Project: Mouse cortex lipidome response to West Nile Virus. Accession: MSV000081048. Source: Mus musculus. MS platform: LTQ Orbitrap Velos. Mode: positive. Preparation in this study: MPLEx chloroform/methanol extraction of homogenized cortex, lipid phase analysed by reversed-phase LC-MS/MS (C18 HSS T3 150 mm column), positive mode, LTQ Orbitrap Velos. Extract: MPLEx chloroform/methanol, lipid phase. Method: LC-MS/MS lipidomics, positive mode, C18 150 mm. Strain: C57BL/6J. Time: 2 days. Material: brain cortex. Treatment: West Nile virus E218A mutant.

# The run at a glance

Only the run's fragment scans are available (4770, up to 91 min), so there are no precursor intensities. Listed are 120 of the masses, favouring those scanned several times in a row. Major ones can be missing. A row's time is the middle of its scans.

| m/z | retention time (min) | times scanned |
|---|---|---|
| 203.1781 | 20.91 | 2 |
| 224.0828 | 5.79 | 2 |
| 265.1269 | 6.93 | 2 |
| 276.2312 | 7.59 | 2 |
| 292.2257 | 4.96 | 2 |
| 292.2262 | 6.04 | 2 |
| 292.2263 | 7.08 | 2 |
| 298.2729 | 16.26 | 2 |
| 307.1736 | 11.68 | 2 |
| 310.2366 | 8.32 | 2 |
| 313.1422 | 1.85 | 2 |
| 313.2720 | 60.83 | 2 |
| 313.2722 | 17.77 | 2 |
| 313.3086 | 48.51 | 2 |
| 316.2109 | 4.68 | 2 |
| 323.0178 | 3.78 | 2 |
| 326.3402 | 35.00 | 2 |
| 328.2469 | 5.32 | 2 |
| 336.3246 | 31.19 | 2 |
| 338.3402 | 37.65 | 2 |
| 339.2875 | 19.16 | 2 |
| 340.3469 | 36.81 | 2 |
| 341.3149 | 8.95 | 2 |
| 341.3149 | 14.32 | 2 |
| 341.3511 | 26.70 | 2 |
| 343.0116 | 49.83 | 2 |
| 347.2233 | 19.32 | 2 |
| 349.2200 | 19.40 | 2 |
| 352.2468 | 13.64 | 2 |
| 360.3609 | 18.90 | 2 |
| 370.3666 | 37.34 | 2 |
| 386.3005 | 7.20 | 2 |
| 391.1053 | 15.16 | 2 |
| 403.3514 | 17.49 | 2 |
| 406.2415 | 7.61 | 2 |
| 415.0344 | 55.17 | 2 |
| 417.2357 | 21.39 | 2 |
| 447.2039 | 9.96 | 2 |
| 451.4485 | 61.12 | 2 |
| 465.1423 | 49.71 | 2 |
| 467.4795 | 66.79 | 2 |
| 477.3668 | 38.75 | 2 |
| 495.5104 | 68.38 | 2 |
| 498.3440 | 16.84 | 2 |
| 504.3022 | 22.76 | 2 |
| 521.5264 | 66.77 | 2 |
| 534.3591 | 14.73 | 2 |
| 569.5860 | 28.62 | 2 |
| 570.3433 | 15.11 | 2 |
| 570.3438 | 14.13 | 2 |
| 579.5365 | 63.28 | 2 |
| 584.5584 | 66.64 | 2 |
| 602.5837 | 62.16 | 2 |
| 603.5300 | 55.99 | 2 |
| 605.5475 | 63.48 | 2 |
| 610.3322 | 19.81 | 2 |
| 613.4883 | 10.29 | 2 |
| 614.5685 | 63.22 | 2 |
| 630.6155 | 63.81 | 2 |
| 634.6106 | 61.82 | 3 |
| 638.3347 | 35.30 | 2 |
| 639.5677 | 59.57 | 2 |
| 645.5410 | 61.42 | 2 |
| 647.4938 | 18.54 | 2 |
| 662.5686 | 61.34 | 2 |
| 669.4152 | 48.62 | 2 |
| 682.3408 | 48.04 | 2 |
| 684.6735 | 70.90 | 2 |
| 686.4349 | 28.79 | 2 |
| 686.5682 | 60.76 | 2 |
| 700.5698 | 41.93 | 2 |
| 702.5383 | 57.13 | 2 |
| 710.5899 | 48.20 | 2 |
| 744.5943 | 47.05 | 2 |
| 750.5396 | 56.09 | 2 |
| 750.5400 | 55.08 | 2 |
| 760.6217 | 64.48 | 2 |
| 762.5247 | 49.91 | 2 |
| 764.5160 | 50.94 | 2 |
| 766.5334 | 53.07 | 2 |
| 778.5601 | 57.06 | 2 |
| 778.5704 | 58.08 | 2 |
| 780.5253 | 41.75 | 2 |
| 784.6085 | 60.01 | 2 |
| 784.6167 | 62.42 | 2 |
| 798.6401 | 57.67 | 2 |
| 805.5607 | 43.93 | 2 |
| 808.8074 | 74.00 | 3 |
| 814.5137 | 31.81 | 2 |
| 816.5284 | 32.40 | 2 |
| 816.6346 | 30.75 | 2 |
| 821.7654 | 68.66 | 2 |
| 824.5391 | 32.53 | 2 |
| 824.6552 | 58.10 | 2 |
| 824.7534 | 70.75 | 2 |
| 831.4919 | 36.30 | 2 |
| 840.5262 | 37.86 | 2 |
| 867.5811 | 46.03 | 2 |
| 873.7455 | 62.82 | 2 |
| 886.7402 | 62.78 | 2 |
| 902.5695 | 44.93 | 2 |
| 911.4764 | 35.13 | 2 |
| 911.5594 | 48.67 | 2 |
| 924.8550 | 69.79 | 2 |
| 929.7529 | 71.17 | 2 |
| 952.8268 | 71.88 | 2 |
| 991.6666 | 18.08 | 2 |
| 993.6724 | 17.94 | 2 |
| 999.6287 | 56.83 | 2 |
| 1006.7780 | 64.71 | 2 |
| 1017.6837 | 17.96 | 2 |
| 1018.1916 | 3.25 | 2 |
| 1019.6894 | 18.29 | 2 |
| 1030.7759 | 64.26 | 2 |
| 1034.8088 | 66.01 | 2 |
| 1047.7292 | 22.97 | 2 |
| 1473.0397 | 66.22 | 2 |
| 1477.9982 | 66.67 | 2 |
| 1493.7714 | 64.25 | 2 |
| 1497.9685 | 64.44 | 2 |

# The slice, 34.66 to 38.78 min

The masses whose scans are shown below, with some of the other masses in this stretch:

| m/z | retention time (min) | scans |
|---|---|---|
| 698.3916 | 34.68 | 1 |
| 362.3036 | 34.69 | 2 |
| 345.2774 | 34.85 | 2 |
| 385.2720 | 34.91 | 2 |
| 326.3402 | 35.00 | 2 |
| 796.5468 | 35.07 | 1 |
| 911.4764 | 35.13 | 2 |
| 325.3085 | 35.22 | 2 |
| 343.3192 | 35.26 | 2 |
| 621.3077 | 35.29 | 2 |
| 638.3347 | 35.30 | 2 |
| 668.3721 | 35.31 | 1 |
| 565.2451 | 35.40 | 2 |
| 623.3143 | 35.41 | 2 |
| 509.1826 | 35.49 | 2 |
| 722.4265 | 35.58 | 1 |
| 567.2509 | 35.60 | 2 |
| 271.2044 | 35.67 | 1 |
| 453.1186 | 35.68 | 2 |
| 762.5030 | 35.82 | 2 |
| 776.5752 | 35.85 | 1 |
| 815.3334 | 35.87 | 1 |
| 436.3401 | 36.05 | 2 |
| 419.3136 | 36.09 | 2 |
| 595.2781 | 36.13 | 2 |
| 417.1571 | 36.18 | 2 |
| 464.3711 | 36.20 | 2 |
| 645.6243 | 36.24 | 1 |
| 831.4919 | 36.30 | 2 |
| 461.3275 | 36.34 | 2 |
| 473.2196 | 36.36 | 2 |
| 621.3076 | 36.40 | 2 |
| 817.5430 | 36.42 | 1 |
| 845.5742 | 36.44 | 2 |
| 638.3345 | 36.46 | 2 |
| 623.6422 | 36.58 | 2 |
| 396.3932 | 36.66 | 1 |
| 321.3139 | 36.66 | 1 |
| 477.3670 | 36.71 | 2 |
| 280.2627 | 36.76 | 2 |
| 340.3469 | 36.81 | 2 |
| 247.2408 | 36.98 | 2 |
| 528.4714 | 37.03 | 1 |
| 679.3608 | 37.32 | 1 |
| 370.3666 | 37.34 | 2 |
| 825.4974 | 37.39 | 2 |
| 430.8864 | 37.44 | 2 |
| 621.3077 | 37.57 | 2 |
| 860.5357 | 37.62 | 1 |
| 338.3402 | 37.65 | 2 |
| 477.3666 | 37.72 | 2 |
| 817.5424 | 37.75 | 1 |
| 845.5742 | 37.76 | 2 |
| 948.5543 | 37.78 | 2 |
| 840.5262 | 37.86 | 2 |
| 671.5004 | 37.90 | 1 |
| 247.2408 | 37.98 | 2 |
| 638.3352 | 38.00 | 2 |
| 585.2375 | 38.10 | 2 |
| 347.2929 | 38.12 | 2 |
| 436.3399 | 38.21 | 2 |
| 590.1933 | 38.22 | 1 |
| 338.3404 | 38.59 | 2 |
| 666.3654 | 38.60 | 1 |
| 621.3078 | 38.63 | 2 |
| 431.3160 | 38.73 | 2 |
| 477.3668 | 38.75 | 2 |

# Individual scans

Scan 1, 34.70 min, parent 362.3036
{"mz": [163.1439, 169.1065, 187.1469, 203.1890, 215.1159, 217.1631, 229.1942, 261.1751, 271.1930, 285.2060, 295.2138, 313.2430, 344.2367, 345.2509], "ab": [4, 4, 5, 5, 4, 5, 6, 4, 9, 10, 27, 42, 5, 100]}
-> Ion formula probably C23H40NO2+. Much of the strong signal is not assigned to this ion.

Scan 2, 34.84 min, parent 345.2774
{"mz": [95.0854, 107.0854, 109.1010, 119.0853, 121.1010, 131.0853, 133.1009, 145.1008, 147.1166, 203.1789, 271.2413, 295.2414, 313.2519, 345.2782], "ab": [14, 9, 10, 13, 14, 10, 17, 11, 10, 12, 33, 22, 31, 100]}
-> Ion C23H37O2+, likely [M+H]+ of C23H36O2; structure open. Estimated probability 0.74. Class: Fatty Acyls.
Peak formulas, by exact mass: 345.2782: C23H37O2+ (precursor) | 313.2519: C22H33O+ | 295.2414: C22H31+ | 271.2413: C20H31+ | 203.1789: C15H23+ | 147.1166: C11H15+ | 145.1008: C11H13+ | 133.1009: C10H13+ | 131.0853: C10H11+ | 121.1010: C9H13+ | 119.0853: C9H11+ | 109.1010: C8H13+ | 107.0854: C8H11+ | 95.0854: C7H11+

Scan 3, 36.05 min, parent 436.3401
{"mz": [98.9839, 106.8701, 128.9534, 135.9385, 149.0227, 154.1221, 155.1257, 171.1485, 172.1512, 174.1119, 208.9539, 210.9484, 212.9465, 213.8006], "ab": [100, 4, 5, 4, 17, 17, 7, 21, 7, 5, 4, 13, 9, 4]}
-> Ion formula probably C26H46NO4+. A better scan would help confirm this. Much of the strong signal is not assigned to this ion.

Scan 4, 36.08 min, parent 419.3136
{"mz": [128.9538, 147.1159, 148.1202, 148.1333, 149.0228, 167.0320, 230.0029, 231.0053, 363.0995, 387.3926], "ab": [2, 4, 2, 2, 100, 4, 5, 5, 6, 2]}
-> Ion C26H43O4+, likely [M+H]+ of C26H42O4; structure open. Estimated probability 0.70. Class: Benzene and substituted derivatives.
Peak formulas, by exact mass: 149.0228: C8H5O3+

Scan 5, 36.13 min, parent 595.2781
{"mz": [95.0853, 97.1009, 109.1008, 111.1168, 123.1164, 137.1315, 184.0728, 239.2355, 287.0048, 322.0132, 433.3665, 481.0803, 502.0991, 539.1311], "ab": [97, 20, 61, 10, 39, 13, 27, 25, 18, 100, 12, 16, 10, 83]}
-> Fragments with one fitting formula: 137.1315 C10H17+, 123.1164 C9H15+, 111.1168 C8H15+, 109.1008 C8H13+, 97.1009 C7H13+, 95.0853 C7H11+.

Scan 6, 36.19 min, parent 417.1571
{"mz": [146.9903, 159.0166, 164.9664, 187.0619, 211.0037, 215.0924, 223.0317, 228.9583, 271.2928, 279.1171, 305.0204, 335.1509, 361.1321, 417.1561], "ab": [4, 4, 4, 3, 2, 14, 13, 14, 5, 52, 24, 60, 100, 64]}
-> Ion formula probably C19H31O6P2+. A better scan would help confirm this.

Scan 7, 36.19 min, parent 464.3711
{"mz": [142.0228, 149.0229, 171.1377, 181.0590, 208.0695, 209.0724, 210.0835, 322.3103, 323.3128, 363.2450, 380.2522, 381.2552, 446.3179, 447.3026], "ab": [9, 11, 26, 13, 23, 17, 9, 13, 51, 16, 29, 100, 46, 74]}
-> Composition C28H50NO4+; not identified further. A better scan would help confirm this. Much of the strong signal is not assigned to this ion.

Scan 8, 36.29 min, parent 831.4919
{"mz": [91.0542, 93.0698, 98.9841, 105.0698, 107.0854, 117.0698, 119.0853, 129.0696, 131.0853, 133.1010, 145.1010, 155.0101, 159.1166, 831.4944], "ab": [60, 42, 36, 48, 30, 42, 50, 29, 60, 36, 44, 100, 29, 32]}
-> Fragments with one fitting formula: 159.1166 C12H15+, 145.1010 C11H13+, 133.1010 C10H13+, 131.0853 C10H11+, 129.0696 C10H9+, 119.0853 C9H11+, 117.0698 C9H9+, 107.0854 C8H11+, 105.0698 C8H9+, 93.0698 C7H9+, 91.0542 C7H7+. Often a marker: 91.0542 (benzyl or tropylium); isomers are possible.

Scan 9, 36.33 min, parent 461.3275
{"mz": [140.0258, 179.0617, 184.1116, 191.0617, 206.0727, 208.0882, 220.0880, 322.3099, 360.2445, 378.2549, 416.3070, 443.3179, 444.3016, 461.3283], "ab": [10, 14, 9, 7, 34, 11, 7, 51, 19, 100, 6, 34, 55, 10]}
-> Tentative formulas, best first: C28H46ClN2O+ 0.55. The first would be C28H45ClN2O as [M+H]+. Under C28H46ClN2O+: fragment formulas: 444.3016 C28H43ClNO+, 443.3179 C28H44ClN2+, 416.3070 C27H43ClN+, 378.2549 C23H37ClNO+, 360.2445 C23H35ClN+, 322.3099 C21H40NO+, 220.0880 C13H15ClN+, 208.0882 C12H15ClN+, 206.0727 C12H13ClN+, 191.0617 C12H12Cl+, 184.1116 C13H14N+, 179.0617 C11H12Cl+, 140.0258 C7H7ClN+. Precursor loses NH3 to 444.3016, H2O to 443.3179.

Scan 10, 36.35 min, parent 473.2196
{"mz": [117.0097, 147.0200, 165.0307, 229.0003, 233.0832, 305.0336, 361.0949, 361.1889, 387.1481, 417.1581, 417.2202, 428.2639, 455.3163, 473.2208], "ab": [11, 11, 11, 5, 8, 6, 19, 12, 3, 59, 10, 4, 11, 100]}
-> Precursor loses C4H8 to 417.1581.

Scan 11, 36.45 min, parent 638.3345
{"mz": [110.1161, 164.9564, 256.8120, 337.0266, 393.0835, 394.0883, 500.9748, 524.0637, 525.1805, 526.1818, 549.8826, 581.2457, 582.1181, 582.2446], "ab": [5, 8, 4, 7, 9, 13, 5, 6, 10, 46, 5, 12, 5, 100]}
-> Ion formula probably C33H54NO7P2+. Another ion of the same compound would help confirm this. Much of the strong signal is not assigned to this ion.

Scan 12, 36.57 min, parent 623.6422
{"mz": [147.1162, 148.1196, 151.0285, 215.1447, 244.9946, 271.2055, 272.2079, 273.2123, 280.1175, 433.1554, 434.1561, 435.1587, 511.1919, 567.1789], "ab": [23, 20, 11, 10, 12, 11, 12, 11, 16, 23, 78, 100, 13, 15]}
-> Ion formula probably C40H83N2O2+. A better scan would help confirm this.

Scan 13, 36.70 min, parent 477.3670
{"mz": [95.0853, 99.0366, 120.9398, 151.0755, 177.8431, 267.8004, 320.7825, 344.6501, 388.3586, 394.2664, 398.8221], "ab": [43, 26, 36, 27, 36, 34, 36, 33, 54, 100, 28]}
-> Ion formula probably C28H49N2O4+. A better scan would help confirm this.

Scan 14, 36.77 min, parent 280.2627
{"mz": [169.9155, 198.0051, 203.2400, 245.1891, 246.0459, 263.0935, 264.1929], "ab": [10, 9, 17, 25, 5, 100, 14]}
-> Composition C18H34NO+; not identified further. A better scan would help confirm this. Much of the strong signal is not assigned to this ion.

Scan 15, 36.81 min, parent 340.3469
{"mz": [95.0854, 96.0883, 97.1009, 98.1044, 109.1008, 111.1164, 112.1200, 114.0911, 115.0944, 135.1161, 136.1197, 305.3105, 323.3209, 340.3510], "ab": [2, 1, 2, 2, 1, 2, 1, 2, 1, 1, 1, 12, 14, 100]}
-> Precursor loses NH3 to 323.3209, H2O + NH3 to 305.3105. Fragments with one fitting formula: 135.1161 C10H15+, 114.0911 C6H12NO+, 111.1164 C8H15+, 109.1008 C8H13+, 97.1009 C7H13+, 95.0854 C7H11+.

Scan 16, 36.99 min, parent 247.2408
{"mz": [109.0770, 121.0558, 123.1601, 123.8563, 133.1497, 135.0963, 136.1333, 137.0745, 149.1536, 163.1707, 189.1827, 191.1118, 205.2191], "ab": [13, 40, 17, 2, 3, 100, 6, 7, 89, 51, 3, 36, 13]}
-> Composition C18H31+; not identified further. A better scan would help confirm this. Much of the strong signal is not assigned to this ion.

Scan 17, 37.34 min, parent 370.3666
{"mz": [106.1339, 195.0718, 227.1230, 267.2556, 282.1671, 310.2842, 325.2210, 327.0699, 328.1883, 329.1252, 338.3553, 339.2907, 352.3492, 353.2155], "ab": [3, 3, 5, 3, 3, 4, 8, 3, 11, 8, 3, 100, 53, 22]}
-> Ion formula probably C23H48NO2+. Much of the strong signal is not assigned to this ion.

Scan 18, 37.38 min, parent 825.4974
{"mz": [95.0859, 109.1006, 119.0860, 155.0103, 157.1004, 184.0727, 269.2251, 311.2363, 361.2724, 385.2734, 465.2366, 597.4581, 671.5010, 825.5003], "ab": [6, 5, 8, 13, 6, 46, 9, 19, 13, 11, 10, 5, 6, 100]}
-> Fragments with one fitting formula: 157.1004 C12H13+, 119.0860 C9H11+, 109.1006 C8H13+, 95.0859 C7H11+.

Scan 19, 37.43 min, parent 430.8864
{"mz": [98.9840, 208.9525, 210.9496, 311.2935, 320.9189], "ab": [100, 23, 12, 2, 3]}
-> Reads as inorganic or metal-containing ion. Estimated probability 0.80.

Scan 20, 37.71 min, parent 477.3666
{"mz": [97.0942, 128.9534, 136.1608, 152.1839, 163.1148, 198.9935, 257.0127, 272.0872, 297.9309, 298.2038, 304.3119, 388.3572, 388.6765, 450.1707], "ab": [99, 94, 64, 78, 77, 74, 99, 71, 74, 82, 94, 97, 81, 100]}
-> Ion formula probably C28H49N2O4+. A better scan would help confirm this.

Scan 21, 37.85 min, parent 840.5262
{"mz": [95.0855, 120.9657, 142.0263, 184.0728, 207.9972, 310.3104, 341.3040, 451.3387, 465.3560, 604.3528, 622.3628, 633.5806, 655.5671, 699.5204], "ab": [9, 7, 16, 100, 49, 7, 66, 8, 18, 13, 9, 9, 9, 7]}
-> Fragments with one fitting formula: 95.0855 C7H11+.

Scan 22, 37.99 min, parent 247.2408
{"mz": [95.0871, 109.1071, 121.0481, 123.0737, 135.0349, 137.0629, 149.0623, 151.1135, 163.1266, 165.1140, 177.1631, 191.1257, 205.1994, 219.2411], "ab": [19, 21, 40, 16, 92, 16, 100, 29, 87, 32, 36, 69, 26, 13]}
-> Composition C18H31+; not identified further. A better scan would help confirm this. Much of the strong signal is not assigned to this ion.

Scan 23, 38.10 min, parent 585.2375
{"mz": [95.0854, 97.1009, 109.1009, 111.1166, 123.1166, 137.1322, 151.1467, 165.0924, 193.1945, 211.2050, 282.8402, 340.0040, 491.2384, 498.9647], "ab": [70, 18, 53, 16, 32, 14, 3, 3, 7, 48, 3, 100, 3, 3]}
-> Fragments with one fitting formula: 137.1322 C10H17+, 123.1166 C9H15+, 111.1166 C8H15+, 109.1009 C8H13+, 97.1009 C7H13+, 95.0854 C7H11+.

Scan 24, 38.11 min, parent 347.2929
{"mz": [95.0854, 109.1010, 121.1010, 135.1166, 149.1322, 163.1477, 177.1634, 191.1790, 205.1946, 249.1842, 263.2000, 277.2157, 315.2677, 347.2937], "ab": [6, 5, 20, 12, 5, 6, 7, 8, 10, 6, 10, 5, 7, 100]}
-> Tentatively the lipid FA 22:4 methyl ester (C23H38O2, [M+H]+). Estimated probability 0.60.
Peak formulas, by exact mass: 347.2937: C23H39O2+ (precursor) | 315.2677: C22H35O+ | 277.2157: C18H29O2+ | 263.2000: C17H27O2+ | 249.1842: C16H25O2+ | 205.1946: C15H25+ | 191.1790: C14H23+ | 177.1634: C13H21+ | 163.1477: C12H19+ | 149.1322: C11H17+ | 135.1166: C10H15+ | 121.1010: C9H13+ | 109.1010: C8H13+ | 95.0854: C7H11+

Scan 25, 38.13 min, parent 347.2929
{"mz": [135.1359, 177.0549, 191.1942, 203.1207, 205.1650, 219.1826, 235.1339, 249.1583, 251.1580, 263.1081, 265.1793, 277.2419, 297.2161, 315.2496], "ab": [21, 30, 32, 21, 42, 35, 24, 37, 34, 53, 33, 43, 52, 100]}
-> Composition C23H39O2+; not identified further. A better scan would help confirm this. Much of the strong signal is not assigned to this ion.

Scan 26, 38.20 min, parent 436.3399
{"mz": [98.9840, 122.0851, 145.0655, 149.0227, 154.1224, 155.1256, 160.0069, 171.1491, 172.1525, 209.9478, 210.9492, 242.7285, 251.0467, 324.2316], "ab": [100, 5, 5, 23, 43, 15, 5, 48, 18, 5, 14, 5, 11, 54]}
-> Ion formula probably C26H46NO4+. A better scan would help confirm this.

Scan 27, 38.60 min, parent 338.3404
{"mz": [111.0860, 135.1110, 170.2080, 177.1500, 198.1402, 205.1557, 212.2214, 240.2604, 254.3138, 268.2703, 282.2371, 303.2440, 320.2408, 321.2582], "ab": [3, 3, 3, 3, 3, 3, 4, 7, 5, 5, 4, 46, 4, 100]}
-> Composition C22H44NO+; not identified further. A better scan would help confirm this. Much of the strong signal is not assigned to this ion.

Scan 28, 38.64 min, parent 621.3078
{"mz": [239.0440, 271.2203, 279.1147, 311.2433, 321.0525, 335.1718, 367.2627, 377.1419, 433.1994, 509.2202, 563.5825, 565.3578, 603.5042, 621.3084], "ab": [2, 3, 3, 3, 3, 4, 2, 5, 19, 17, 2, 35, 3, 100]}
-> Composition C33H51O7P2+; not identified further. A better scan would help confirm this.

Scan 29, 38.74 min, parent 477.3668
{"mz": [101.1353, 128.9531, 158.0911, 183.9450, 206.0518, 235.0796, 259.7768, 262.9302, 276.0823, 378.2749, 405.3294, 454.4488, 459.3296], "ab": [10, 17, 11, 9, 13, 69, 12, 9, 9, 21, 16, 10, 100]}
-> Ion formula probably C28H49N2O4+. A better scan would help confirm this.

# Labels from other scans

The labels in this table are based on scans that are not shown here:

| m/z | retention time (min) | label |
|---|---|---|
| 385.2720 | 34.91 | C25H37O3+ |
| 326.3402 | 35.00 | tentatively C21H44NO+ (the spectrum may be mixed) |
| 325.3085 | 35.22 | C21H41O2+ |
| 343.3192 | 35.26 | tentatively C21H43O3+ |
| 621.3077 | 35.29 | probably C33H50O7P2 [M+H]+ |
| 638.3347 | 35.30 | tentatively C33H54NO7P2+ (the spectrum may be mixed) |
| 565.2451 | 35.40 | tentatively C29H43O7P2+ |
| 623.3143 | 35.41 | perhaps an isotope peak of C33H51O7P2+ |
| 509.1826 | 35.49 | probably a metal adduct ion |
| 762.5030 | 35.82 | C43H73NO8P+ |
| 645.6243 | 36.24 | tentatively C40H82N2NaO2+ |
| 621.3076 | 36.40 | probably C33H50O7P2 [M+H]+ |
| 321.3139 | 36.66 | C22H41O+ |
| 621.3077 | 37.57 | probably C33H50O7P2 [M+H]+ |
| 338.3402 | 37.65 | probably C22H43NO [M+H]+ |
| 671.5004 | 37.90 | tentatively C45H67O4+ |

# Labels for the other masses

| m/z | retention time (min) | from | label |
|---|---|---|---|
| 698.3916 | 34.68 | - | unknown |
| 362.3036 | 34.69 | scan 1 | tentatively C23H40NO2+ (the spectrum may be mixed) |
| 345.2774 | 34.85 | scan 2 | probably C23H36O2 [M+H]+ |
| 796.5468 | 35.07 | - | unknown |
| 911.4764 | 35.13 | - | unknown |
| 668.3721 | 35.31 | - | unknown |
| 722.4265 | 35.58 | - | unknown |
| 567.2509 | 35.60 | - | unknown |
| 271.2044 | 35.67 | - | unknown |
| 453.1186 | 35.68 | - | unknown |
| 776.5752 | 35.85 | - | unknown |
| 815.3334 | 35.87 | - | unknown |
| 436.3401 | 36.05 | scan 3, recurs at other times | tentatively C26H46NO4+ (the spectrum may be mixed) (perhaps background, or a peak's tail) |
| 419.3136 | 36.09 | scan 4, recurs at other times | probably C26H42O4 [M+H]+ (perhaps background, or a peak's tail) |
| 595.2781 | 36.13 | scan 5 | unknown |
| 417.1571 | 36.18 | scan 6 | tentatively C19H31O6P2+ |
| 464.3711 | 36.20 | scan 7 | probably C28H50NO4+ (the spectrum may be mixed) |
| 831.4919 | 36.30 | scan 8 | unknown |
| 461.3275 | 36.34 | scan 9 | unknown |
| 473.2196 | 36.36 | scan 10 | unknown |
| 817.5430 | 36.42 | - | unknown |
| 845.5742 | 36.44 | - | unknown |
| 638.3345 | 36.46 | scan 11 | tentatively C33H54NO7P2+ (the spectrum may be mixed) |
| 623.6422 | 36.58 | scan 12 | tentatively C40H83N2O2+ |
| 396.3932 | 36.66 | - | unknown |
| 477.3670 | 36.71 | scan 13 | tentatively C28H49N2O4+ |
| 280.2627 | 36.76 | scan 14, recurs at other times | probably C18H34NO+ (the spectrum may be mixed) (perhaps background, or a peak's tail) |
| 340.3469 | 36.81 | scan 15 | unknown |
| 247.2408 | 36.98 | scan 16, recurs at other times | probably C18H31+ (the spectrum may be mixed) (perhaps background, or a peak's tail) |
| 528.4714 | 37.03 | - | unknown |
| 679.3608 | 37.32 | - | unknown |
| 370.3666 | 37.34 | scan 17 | tentatively C23H48NO2+ (the spectrum may be mixed) |
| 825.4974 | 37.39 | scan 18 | unknown |
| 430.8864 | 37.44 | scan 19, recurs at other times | probably an inorganic or metal-containing ion (perhaps background, or a peak's tail) |
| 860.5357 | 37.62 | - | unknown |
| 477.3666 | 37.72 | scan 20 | tentatively C28H49N2O4+ |
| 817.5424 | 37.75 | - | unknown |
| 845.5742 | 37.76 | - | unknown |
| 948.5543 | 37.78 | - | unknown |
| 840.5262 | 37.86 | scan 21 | unknown |
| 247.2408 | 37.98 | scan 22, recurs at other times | probably C18H31+ (the spectrum may be mixed) (perhaps background, or a peak's tail) |
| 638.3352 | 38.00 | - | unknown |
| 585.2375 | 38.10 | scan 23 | unknown |
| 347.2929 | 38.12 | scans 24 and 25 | tentatively FA 22:4 methyl ester, C23H38O2 [M+H]+ |
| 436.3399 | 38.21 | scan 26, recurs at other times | tentatively C26H46NO4+ (perhaps background, or a peak's tail) |
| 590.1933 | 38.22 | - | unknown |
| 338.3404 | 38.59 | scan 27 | probably C22H44NO+ (the spectrum may be mixed) |
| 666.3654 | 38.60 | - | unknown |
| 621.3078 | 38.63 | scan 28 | probably C33H51O7P2+ |
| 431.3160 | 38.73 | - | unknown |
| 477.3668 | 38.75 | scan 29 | tentatively C28H49N2O4+ |